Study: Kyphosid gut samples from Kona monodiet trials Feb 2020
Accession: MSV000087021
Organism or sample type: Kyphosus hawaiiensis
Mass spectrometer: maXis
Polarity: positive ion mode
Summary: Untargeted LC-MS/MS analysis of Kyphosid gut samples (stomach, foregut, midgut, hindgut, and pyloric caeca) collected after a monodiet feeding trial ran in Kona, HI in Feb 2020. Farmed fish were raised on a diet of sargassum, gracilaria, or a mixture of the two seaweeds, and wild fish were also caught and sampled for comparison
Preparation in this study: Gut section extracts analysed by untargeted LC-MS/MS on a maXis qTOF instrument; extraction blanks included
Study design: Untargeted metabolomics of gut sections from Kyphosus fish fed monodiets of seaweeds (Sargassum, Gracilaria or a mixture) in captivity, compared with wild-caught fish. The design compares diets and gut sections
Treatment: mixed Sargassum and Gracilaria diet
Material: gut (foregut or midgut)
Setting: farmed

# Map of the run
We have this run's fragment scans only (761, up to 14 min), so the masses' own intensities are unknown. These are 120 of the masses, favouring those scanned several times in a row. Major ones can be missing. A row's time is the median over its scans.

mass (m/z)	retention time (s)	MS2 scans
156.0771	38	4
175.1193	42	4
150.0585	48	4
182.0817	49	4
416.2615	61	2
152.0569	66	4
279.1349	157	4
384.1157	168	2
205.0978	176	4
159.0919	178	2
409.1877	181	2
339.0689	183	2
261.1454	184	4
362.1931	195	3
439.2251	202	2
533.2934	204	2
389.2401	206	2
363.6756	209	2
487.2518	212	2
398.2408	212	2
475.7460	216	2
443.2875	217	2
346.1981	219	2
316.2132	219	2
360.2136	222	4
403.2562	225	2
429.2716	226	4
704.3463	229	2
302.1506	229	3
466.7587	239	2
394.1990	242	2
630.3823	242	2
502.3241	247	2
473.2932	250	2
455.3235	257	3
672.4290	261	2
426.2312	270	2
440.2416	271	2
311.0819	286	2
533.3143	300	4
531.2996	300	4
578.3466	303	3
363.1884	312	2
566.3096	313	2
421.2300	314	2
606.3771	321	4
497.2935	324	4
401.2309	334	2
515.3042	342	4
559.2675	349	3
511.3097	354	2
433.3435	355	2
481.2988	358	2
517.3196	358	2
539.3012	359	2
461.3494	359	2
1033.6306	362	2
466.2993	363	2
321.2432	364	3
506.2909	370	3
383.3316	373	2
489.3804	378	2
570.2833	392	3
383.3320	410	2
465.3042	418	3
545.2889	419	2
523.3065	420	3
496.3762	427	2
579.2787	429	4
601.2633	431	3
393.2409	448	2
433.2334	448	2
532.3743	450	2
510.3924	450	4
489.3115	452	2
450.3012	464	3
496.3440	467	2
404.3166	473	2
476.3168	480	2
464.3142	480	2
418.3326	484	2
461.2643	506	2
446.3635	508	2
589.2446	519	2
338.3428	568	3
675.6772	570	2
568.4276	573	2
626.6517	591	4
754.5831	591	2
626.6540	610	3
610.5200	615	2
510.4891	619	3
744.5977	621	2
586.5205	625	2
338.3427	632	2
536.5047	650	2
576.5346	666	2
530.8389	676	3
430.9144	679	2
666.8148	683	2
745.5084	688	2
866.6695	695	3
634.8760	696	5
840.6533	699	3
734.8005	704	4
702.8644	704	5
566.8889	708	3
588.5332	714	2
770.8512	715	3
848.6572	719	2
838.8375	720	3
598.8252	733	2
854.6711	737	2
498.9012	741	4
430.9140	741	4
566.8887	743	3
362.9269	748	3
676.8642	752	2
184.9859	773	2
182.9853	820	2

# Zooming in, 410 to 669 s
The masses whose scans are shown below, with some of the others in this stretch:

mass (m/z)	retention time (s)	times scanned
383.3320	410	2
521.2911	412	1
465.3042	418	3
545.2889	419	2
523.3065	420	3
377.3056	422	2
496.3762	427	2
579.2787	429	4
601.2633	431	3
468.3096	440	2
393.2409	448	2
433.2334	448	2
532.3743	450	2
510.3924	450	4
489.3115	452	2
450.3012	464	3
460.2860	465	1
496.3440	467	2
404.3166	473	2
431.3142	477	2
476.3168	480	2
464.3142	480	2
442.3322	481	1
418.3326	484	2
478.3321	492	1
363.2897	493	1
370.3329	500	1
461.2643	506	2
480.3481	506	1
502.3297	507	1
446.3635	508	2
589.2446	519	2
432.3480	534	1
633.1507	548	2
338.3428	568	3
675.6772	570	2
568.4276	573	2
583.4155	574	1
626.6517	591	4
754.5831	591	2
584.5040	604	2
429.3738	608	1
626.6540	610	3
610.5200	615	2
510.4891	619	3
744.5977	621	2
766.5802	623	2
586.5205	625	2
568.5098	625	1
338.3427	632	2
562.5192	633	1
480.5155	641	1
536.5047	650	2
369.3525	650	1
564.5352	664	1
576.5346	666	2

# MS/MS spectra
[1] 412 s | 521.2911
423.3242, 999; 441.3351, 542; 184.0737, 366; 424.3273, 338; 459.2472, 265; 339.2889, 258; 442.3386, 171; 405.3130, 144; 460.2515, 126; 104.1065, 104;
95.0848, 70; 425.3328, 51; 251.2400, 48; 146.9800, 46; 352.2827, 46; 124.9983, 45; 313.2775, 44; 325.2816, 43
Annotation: By mass alone: 104.1065 C5H14NO+, 95.0848 C7H11+. No formula scored well. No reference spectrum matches.

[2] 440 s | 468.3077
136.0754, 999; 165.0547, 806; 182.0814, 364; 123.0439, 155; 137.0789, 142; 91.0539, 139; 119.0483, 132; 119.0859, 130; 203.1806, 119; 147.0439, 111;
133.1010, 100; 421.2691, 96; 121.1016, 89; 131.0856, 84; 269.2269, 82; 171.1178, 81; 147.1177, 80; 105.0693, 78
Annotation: By mass alone: 133.1010 C10H13+, 131.0856 C10H11+, 121.1016 C9H13+, 119.0859 C9H11+, 105.0693 C8H9+, 91.0539 C7H7+. Tentative formulas, best first: C22H47NO7P+, score 0.09. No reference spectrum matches.

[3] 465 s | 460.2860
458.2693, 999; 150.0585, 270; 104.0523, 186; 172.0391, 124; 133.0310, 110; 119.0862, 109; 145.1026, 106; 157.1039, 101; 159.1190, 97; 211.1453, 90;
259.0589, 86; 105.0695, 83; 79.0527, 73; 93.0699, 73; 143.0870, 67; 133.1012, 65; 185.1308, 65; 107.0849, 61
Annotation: By mass alone: 133.1012 C10H13+, 119.0862 C9H11+, 107.0849 C8H11+, 105.0695 C8H9+, 93.0699 C7H9+. No formula scored well. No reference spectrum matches.

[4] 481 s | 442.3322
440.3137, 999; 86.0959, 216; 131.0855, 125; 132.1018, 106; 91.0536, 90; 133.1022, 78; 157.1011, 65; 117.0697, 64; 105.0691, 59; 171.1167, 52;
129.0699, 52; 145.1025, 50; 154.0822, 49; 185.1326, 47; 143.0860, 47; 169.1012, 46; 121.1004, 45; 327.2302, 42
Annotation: Tentative composition C28H44NO3+.

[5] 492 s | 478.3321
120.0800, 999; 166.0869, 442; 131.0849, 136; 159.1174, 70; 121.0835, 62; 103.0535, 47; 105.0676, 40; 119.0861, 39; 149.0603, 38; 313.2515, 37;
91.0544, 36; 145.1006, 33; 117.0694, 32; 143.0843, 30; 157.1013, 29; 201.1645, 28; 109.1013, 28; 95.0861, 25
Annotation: [M+H]+ of FA 22:5 amide of phenylalanine, C31H43NO3; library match, given at the level the spectrum supports. (N-acyl amide).
Peak formulas, by exact mass: 91.0544 C7H7+; 95.0861 C7H11+; 103.0535 C8H7+; 109.1013 C8H13+; 117.0694 C9H9+; 119.0861 C9H11+; 120.0800 C8H10N+; 131.0849 C10H11+; 145.1006 C11H13+; 149.0603 C9H9O2+; 157.1013 C12H13+; 159.1174 C12H15+; 166.0869 C9H12NO2+; 201.1645 C15H21+; 313.2515 C22H33O+

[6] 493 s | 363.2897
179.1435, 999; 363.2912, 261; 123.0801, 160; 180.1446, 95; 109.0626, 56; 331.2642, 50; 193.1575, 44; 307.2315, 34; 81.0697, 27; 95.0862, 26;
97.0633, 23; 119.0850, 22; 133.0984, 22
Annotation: Tentatively methyl 11-(3,4-dimethyl-5-pentylfuran-2-yl)undec-10-enoate, CCCCCc1oc(C=CCCCCCCCCC(=O)OC)c(C)c1C or a related isomer (C23H38O3, [M+H]+). Likely class: Fatty Acyls.
Peak formulas, by exact mass: 123.0801 C8H11O+; 179.1435 C12H19O+; 331.2642 C22H35O2+ loss of CH4O; 363.2912 C23H39O3+ (precursor)

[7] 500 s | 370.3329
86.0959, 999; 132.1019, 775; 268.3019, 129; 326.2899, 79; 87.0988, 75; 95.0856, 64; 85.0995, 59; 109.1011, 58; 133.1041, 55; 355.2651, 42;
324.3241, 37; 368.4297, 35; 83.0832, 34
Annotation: C22H44NO3+; most likely C22H43NO3 as [M+H]+. No structure assigned. Likely class: Carboxylic acids and derivatives.
Peak formulas, by exact mass: 86.0959 C5H12N+; 95.0856 C7H11+; 109.1011 C8H13+; 132.1019 C6H14NO2+

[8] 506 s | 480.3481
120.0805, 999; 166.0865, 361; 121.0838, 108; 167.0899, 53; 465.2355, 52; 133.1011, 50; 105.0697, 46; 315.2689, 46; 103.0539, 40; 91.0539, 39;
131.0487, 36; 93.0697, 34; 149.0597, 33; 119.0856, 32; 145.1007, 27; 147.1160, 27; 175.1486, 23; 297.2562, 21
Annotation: C31H46NO3+; most likely C31H45NO3 as [M+H]+. No structure assigned. Likely class: Carboxylic acids and derivatives.
Peak formulas, by exact mass: 103.0539 C8H7+; 105.0697 C8H9+; 120.0805 C8H10N+; 133.1011 C10H13+; 166.0865 C9H12NO2+; 315.2689 C22H35O+

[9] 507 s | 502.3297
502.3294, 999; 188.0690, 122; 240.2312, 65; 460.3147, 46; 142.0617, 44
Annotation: Appears at about the same time as scan 8, and together they fit one molecule, C31H45NO3, as [M+H]+ there and [M+Na]+ here. That would make the ion C31H45NNaO3+.
Peak formulas, by exact mass: 142.0617 C8H9NNa+; 188.0690 C9H11NNaO2+; 240.2312 C15H30NO+; 502.3294 C31H45NNaO3+ (precursor)

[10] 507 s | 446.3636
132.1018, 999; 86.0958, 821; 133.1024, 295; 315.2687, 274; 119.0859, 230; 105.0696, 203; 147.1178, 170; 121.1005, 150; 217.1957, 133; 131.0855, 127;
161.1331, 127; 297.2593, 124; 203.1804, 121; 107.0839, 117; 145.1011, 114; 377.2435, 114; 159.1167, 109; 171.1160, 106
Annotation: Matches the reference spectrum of FA 22:4 amide of leucine: C28H47NO3, ion [M+H]+. Belongs to N-acyl amide.
Peak formulas, by exact mass: 86.0958 C5H12N+; 105.0696 C8H9+; 119.0859 C9H11+; 121.1005 C9H13+; 131.0855 C10H11+; 132.1018 C6H14NO2+; 145.1011 C11H13+; 159.1167 C12H15+; 161.1331 C12H17+; 171.1160 C13H15+; 217.1957 C16H25+; 315.2687 C22H35O+

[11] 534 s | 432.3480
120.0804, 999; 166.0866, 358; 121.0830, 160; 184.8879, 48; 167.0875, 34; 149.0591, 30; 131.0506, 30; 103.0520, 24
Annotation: C27H45NO3, [M+H]+, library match (level 2). SMILES C(CCCCCCCCCC)CCCCCCC(=O)NC(Cc1ccccc1)C(=O)O Chain, branch and double-bond positions are not determined.
Peak formulas, by exact mass: 120.0804 C8H10N+; 149.0591 C9H9O2+; 166.0866 C9H12NO2+

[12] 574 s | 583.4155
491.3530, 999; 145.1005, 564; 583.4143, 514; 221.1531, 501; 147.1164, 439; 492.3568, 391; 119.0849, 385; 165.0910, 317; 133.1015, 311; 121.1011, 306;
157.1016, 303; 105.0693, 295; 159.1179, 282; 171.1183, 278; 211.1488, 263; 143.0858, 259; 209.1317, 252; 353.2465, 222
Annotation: C40H55O3+; most likely C40H54O3 as [M+H]+. No structure assigned. Likely class: Prenol lipids.
Chance of each structure for C40H54O3 [M+H]+: Cyclodiadinoxanthin, CC(C#CC1=C(C)CC(O)CC1(C)C)=CC=CC(C)=CC=CC=C(C)C=CC=C(C)C=CC12OC(CC1(C)C)CC2(C)O, p=0.14; 7,8-Didehydrodeepoxysalmoxanthin/ Gobiusxanthin, CC(C#CC1=C(C)CC(O)CC1(C)C)=CC=CC(C)=CC=CC=C(C)C=CC=C(C)C=CC1(O)C(C)=CC(O)CC1(C)C, p=0.10; fritschiellaxanthin, CC(C=CC=C(C)C=CC1=C(C)C(=O)C(O)CC1(C)C)=CC=CC=C(C)C=CC=C(C)C=CC1C(C)=CC(O)CC1(C)C, p=0.06; something else, p=0.70
Peak formulas, by exact mass: 105.0693 C8H9+; 119.0849 C9H11+; 121.1011 C9H13+; 133.1015 C10H13+; 143.0858 C11H11+; 145.1005 C11H13+; 147.1164 C11H15+; 157.1016 C12H13+; 165.0910 C10H13O2+; 209.1317 C16H17+; 211.1488 C16H19+; 221.1531 C14H21O2+; 353.2465 C24H33O2+; 491.3530 C33H47O3+ loss of C7H8; 583.4143 C40H55O3+ (precursor)

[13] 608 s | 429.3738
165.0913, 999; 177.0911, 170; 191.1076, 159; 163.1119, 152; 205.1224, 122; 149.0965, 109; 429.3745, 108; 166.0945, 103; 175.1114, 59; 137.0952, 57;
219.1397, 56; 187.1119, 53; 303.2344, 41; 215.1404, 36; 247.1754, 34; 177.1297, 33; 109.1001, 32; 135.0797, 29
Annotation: Ion formula C29H49O2+; adduct and structure open. Likely class: Prenol lipids.
Chance of each structure for C29H48O2 [M+H]+: Cc1c(C)c2c(c(C)c1O)CCC(C)(C=CCC(C)CCCC(C)CCCC(C)C)O2, p=0.26; something else, p=0.74
Peak formulas, by exact mass: 137.0952 C9H13O+; 149.0965 C10H13O+; 163.1119 C11H15O+; 165.0913 C10H13O2+; 175.1114 C12H15O+; 177.0911 C11H13O2+; 187.1119 C13H15O+; 191.1076 C12H15O2+; 205.1224 C13H17O2+; 429.3745 C29H49O2+ (precursor)

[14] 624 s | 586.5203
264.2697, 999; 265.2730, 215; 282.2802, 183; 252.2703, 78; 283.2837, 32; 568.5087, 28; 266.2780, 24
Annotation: A weak lead: Cer 38:5;O2, C38H67NO3, [M+H]+.
Peak formulas, by exact mass: 264.2697 C18H34N+; 282.2802 C18H36NO+

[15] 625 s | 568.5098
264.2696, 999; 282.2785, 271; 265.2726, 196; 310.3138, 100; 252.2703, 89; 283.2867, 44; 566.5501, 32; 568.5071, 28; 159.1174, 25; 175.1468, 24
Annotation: Comes out with scan 14, and the two masses fit one molecule, C38H67NO3, as [M+H]+ there and [M+H-H2O]+ here. The ion is then C38H66NO2+.
Peak formulas, by exact mass: 264.2696 C18H34N+; 282.2785 C18H36NO+; 568.5071 C38H66NO2+ (precursor)

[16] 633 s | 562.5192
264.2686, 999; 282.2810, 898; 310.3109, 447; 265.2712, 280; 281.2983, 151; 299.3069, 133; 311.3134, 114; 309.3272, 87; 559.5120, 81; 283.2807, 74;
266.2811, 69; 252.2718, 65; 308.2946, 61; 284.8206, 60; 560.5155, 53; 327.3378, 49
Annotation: Fragments are those of a ceramide. Mass fits Cer 18:1;O2/18:2, C36H67NO3, as [M+H]+.
Peak formulas, by exact mass: 264.2686 C18H34N+; 308.2946 C20H38NO+; 310.3109 C20H40NO+

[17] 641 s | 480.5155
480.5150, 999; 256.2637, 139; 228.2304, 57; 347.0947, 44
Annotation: Ion formula C32H66NO+; adduct and structure open.
Chance of each structure for C32H65NO [M+H]+: N-hexadecylhexadecanamide, CCCCCCCCCCCCCCCCNC(=O)CCCCCCCCCCCCCCC, p=0.33; N-octadecyltetradecanamide, CCCCCCCCCCCCCCCCCCNC(=O)CCCCCCCCCCCCC, p=0.08; 2-ethyl-N-hexadecyltetradecanamide, CCCCCCCCCCCCCCCCNC(=O)C(CC)CCCCCCCCCCCC, p=0.07; something else, p=0.52
Peak formulas, by exact mass: 256.2637 C16H34NO+; 480.5150 C32H66NO+ (precursor)

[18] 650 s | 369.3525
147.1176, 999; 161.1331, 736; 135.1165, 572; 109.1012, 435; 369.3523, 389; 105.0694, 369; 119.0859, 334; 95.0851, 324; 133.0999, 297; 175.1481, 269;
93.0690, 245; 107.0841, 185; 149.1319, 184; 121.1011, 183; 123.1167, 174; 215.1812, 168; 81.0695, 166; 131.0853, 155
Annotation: Ion formula C27H45+; adduct and structure open. Likely class: Steroids and steroid derivatives.
Peak formulas, by exact mass: 81.0695 C6H9+; 93.0690 C7H9+; 95.0851 C7H11+; 105.0694 C8H9+; 109.1012 C8H13+; 119.0859 C9H11+; 121.1011 C9H13+; 123.1167 C9H15+; 131.0853 C10H11+; 135.1165 C10H15+; 147.1176 C11H15+; 149.1319 C11H17+; 161.1331 C12H17+; 175.1481 C13H19+; 369.3523 C27H45+ (precursor)

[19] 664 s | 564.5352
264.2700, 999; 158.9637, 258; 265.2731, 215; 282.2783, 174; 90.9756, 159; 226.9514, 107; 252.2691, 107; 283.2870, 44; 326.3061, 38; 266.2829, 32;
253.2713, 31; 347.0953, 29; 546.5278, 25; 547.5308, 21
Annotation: The fragments point to ceramide: Cer 18:1;O2/18:1, C36H69NO3, [M+H]+. Double-bond positions are not determined.
Peak formulas, by exact mass: 252.2691 C17H34N+; 282.2783 C18H36NO+

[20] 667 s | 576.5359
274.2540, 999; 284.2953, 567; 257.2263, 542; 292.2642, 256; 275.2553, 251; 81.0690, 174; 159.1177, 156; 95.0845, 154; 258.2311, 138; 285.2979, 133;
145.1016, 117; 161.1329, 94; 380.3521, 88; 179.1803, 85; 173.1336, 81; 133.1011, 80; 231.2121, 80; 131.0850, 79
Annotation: C37H70NO3+; most likely C37H69NO3 as [M+H]+. No structure assigned. Likely class: Sphingolipids.
Peak formulas, by exact mass: 81.0690 C6H9+; 95.0845 C7H11+; 131.0850 C10H11+; 133.1011 C10H13+; 145.1016 C11H13+; 159.1177 C12H15+; 161.1329 C12H17+; 179.1803 C13H23+; 257.2263 C19H29+; 274.2540 C19H32N+; 284.2953 C18H38NO+; 292.2642 C19H34NO+; 380.3521 C24H46NO2+

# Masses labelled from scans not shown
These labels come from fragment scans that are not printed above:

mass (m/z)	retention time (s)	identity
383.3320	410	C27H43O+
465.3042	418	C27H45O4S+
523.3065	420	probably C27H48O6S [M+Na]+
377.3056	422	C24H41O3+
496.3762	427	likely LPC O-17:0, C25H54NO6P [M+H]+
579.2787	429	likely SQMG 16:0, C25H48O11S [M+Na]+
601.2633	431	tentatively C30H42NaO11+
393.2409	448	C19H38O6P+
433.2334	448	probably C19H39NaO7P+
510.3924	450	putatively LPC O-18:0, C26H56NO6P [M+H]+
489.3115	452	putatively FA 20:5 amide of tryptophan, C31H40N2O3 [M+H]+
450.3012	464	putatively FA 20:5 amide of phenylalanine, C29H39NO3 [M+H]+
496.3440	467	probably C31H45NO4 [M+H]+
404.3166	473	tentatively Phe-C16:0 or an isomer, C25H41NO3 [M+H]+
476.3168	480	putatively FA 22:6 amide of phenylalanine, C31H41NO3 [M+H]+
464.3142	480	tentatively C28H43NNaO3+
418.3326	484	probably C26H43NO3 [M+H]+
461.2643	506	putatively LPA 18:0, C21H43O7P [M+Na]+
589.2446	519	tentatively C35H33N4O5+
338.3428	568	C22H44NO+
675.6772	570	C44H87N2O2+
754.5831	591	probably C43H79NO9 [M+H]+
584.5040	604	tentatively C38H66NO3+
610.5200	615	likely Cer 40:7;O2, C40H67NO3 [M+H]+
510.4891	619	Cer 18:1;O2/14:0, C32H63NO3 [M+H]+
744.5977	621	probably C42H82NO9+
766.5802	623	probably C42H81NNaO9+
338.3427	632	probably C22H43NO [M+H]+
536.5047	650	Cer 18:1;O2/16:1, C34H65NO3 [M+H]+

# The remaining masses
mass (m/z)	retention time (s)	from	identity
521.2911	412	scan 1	unknown
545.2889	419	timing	probably [M+2Na-H]+ of the molecule that gives 523.3065 (C27H48O6S)
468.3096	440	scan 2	unknown
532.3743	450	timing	probably [M+Na]+ of the molecule that gives 510.3924 (putatively LPC O-18:0)
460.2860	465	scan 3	unknown
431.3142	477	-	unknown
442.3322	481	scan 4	tentatively C28H44NO3+
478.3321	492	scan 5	putatively FA 22:5 amide of phenylalanine, C31H43NO3 [M+H]+
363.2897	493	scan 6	tentatively methyl 11-(3,4-dimethyl-5-pentylfuran-2-yl)undec-10-enoate or an isomer, C23H38O3 [M+H]+
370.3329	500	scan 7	probably C22H43NO3 [M+H]+
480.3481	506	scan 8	probably C31H45NO3 [M+H]+
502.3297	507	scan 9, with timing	probably [M+Na]+ of the molecule that gives 480.3481 (C31H45NO3)
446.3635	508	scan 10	putatively FA 22:4 amide of leucine, C28H47NO3 [M+H]+
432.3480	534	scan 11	putatively CCCCCCCCCCCCCCCCCC(=O)NC(Cc1ccccc1)C(=O)O or an isomer, C27H45NO3 [M+H]+
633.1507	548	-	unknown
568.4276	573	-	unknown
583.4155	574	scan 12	probably C40H54O3 [M+H]+
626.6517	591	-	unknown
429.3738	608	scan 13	C29H49O2+
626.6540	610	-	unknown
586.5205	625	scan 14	tentatively Cer 38:5;O2, C38H67NO3 [M+H]+
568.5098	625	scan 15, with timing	probably [M+H-H2O]+ of the molecule that gives 586.5205 (tentatively Cer 38:5;O2)
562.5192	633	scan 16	Cer 18:1;O2/18:2, C36H67NO3 [M+H]+
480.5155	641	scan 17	C32H66NO+
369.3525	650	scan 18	C27H45+
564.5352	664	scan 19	Cer 18:1;O2/18:1, C36H69NO3 [M+H]+
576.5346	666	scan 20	probably C37H69NO3 [M+H]+

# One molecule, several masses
- At 420 s, 2 masses probably come from one molecule, C27H48O6S: 523.3065 [M+Na]+ and 545.2889 [M+2Na-H]+.
- At 450 s, 2 masses probably come from one molecule, putatively LPC O-18:0 (C26H56NO6P): 510.3924 [M+H]+ and 532.3743 [M+Na]+.
- At 506 s, 2 masses probably come from one molecule, C31H45NO3: 480.3481 [M+H]+ and 502.3297 [M+Na]+.
- At 625 s, 2 masses probably come from one molecule, tentatively Cer 38:5;O2 (C38H67NO3): 586.5205 [M+H]+ and 568.5098 [M+H-H2O]+.